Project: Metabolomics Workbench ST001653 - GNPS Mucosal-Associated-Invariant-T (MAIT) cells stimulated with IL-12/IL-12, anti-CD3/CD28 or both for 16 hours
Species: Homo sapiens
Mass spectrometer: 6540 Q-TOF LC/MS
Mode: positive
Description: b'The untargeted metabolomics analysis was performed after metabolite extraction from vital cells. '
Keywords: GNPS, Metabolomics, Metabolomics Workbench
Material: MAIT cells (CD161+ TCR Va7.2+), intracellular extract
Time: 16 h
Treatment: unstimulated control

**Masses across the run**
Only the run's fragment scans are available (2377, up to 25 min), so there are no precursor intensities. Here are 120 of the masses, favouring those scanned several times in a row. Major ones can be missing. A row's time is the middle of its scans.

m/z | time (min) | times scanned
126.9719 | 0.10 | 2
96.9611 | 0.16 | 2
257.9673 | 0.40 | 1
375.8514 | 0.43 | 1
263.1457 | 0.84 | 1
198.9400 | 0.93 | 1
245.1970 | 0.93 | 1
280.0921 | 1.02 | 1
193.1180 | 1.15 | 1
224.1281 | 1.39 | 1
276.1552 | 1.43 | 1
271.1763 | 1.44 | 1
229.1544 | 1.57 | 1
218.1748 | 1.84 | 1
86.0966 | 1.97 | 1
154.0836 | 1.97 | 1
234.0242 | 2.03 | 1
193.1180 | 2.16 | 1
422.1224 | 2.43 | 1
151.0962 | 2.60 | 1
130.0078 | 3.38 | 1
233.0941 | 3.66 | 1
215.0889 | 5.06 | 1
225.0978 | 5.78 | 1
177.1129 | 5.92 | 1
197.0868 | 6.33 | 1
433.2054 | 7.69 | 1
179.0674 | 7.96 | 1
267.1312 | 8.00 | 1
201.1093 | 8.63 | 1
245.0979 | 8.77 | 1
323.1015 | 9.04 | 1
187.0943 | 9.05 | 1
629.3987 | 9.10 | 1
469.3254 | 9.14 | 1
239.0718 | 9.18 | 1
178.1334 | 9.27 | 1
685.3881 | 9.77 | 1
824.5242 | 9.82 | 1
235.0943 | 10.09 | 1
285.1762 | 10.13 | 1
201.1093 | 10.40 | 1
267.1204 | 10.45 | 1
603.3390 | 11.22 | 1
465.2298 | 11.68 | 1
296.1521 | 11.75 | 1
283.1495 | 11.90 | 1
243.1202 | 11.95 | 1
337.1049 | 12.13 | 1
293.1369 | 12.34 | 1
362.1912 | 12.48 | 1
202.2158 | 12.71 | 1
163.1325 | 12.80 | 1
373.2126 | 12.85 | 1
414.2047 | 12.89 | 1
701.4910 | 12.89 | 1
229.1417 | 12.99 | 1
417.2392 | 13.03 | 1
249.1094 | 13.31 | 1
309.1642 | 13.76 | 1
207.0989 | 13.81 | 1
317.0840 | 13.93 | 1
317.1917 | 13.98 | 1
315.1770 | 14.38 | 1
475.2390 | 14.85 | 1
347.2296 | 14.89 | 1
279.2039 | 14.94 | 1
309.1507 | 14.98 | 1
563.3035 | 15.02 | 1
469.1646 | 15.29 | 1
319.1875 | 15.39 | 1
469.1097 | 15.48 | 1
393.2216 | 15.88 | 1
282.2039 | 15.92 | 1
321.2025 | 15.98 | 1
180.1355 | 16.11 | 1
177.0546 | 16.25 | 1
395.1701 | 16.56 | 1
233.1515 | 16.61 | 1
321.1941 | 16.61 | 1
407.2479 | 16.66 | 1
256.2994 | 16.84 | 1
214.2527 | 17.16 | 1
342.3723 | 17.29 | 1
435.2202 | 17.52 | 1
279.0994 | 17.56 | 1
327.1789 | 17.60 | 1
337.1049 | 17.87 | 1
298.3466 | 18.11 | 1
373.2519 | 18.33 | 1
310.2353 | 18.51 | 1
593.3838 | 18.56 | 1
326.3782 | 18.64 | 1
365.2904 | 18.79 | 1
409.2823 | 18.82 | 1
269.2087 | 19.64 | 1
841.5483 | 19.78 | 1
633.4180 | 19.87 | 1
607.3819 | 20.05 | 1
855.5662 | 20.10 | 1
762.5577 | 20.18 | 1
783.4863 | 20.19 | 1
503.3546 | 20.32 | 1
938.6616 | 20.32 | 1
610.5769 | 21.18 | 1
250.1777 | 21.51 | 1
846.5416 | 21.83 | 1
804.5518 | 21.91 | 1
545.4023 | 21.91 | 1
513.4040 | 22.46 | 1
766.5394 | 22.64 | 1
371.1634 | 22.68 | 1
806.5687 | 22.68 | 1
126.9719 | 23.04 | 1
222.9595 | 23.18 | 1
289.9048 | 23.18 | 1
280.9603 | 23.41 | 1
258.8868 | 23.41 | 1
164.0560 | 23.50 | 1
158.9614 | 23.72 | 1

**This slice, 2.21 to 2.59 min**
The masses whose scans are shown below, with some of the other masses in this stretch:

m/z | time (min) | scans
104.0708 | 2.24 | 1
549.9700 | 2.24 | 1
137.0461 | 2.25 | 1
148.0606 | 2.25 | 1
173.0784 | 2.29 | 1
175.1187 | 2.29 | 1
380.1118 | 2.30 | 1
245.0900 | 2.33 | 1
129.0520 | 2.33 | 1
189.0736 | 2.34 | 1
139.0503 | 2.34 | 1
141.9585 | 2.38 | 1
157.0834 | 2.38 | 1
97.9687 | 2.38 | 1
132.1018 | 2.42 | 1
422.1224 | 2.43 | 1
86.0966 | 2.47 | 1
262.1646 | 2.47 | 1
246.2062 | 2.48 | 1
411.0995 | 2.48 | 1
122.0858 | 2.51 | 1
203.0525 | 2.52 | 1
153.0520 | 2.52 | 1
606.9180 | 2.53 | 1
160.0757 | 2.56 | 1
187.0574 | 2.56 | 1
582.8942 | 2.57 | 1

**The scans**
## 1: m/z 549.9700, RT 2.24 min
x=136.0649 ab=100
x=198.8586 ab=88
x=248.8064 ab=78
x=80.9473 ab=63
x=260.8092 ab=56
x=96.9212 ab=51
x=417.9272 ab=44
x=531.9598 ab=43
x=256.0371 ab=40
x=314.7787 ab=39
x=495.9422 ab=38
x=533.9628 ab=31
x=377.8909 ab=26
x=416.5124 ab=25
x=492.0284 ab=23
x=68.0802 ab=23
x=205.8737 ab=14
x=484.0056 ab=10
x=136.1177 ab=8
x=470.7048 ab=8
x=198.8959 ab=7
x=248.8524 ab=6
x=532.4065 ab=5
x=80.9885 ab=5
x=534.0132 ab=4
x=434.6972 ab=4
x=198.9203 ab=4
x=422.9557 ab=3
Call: Reads as inorganic or metal-containing ion.

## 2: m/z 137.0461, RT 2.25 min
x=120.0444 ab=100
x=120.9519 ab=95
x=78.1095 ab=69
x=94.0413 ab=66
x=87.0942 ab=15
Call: Tentative composition C5H5N4O+. A better scan would help confirm this. Some main peaks are unassigned, so the spectrum may be mixed.

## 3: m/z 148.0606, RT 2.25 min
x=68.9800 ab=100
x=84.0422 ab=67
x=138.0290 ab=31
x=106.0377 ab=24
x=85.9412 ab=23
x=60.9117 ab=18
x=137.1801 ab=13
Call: Tentative composition C5H10NO4+.

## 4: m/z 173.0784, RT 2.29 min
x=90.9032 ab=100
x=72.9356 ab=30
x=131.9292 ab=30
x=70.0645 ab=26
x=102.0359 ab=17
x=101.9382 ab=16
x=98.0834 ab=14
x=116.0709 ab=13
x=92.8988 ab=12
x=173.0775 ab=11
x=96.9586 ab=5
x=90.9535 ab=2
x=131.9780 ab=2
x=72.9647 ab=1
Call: Reads as inorganic or metal-containing ion.

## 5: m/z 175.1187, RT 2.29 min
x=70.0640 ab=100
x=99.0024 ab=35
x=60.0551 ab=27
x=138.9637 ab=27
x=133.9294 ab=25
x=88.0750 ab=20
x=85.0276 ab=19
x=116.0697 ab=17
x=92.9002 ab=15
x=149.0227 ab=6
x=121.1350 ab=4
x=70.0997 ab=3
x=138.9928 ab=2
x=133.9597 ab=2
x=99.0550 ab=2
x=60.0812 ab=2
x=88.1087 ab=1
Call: The ion is C6H15N4O2+.

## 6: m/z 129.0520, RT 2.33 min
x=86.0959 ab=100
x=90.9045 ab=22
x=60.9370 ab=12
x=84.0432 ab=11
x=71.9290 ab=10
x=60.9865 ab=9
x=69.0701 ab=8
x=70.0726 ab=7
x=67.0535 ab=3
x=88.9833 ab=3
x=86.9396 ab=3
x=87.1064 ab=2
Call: No formula scored well. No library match.

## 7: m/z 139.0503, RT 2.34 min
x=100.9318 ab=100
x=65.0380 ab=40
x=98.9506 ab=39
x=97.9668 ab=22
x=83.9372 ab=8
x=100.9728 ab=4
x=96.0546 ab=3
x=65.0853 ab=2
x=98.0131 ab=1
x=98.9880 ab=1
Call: Ion C6H7N2O2+, likely [M+H]+ of C6H6N2O2; structure open. Some main peaks are unassigned, so the spectrum may be mixed.

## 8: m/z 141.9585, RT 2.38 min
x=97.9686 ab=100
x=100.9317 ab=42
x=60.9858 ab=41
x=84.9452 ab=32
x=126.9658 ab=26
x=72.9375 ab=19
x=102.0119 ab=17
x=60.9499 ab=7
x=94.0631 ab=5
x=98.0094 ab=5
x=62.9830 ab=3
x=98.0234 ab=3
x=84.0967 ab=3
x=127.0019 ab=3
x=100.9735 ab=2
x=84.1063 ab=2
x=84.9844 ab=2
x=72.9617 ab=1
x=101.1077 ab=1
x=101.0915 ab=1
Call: Reads as inorganic or metal-containing ion.

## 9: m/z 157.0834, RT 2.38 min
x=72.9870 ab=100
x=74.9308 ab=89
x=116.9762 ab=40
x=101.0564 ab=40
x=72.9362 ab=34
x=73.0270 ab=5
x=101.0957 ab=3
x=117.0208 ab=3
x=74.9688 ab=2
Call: Reads as inorganic or metal-containing ion. A better scan would help confirm this.

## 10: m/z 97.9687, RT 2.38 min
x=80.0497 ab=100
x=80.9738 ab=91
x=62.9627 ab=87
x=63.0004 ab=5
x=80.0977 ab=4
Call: Reads as inorganic or metal-containing ion. A better scan would help confirm this.

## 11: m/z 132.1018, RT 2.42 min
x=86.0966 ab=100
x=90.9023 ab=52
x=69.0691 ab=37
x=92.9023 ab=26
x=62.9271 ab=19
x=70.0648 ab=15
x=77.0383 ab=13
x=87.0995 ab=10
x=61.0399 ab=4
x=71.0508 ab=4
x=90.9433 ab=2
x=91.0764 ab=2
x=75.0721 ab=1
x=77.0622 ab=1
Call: Ion C6H14NO2+, likely [M+H]+ of C6H13NO2; structure open.
Candidates for C6H13NO2 [M+H]+, with the chance of each: Norleucine, CCCCC(N)C(=O)O, p=0.05; Leucine, CC(C)CC(N)C(=O)O, p=0.05; Isoleucine, CCC(C)C(N)C(=O)O, p=0.05; none of these, p=0.85
Peak formulas, by exact mass: 69.0691 C5H9+ loss of CH5NO2; 70.0648 C4H8N+ loss of C2H6O2; 86.0966 C5H12N+ loss of CH2O2

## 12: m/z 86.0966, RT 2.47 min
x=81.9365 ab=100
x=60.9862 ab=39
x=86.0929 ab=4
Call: The ion is C5H12N+. A better scan would help confirm this. Some main peaks are unassigned, so the spectrum may be mixed.

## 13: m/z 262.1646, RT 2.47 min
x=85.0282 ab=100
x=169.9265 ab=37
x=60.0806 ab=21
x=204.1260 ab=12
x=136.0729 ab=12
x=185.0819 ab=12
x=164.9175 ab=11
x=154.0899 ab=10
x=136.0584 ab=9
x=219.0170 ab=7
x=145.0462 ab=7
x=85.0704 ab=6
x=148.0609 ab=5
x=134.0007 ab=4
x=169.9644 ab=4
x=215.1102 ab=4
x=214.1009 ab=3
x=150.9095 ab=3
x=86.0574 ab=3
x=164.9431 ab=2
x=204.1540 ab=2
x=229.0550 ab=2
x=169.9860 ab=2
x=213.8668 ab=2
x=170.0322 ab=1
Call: acylcarnitine; CAR 5:0;O; C12H23NO5; [M+H]+. Only the carbons, unsaturation and extra oxygens of the chain are known.
Peak formulas, by exact mass: 60.0806 C3H10N+; 85.0282 C4H5O2+; 148.0609 C5H10NO4+

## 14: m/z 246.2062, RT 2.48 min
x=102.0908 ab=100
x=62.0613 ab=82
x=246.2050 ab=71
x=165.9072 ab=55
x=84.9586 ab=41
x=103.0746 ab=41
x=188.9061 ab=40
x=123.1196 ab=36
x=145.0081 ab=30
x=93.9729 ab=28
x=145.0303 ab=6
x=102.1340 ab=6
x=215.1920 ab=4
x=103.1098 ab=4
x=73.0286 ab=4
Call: Tentative composition C13H28NO3+.

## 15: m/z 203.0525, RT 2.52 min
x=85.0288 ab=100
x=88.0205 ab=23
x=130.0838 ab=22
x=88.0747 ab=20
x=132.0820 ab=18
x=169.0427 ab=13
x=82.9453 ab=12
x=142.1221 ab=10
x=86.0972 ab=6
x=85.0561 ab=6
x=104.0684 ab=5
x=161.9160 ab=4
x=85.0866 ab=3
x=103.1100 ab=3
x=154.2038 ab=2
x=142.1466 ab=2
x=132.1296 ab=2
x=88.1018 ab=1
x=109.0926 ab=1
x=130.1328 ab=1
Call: Tentative composition C6H12NaO6+. A better scan would help confirm this. Some main peaks are unassigned, so the spectrum may be mixed.

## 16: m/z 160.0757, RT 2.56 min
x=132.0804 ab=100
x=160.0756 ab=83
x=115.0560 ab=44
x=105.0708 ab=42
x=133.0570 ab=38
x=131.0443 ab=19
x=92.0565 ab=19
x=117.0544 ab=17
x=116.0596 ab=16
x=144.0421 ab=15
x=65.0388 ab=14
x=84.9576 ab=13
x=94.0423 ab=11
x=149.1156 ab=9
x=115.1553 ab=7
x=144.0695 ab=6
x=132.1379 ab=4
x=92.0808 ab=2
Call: The ion is C10H10NO+.

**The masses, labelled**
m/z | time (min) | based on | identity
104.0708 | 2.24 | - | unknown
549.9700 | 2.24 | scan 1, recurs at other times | probably an inorganic or metal-containing ion (perhaps background, or a peak's tail)
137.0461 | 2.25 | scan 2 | tentatively C5H5N4O+ (the spectrum may be mixed)
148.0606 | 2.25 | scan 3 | tentatively C5H10NO4+
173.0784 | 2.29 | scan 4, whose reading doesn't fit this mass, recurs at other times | unknown (perhaps background, or a peak's tail)
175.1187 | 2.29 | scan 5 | probably C6H15N4O2+
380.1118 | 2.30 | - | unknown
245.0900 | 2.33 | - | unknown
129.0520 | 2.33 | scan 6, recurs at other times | unknown (perhaps background, or a peak's tail)
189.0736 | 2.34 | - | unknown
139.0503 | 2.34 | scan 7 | probably C6H6N2O2 [M+H]+ (the spectrum may be mixed)
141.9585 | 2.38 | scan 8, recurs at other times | probably an inorganic or metal-containing ion (perhaps background, or a peak's tail)
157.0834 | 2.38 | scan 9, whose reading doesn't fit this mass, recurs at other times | unknown (perhaps background, or a peak's tail)
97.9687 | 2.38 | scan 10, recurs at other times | probably an inorganic or metal-containing ion (perhaps background, or a peak's tail)
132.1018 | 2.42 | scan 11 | probably C6H13NO2 [M+H]+
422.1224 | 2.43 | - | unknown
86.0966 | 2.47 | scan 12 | probably C5H12N+ (the spectrum may be mixed)
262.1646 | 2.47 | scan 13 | CAR 5:0;O, C12H23NO5 [M+H]+
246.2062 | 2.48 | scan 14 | tentatively C13H28NO3+
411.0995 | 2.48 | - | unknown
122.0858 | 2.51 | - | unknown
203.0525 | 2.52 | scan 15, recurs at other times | tentatively C6H12NaO6+ (the spectrum may be mixed) (perhaps background, or a peak's tail)
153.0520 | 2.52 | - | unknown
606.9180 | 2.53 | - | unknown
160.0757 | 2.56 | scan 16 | probably C10H10NO+
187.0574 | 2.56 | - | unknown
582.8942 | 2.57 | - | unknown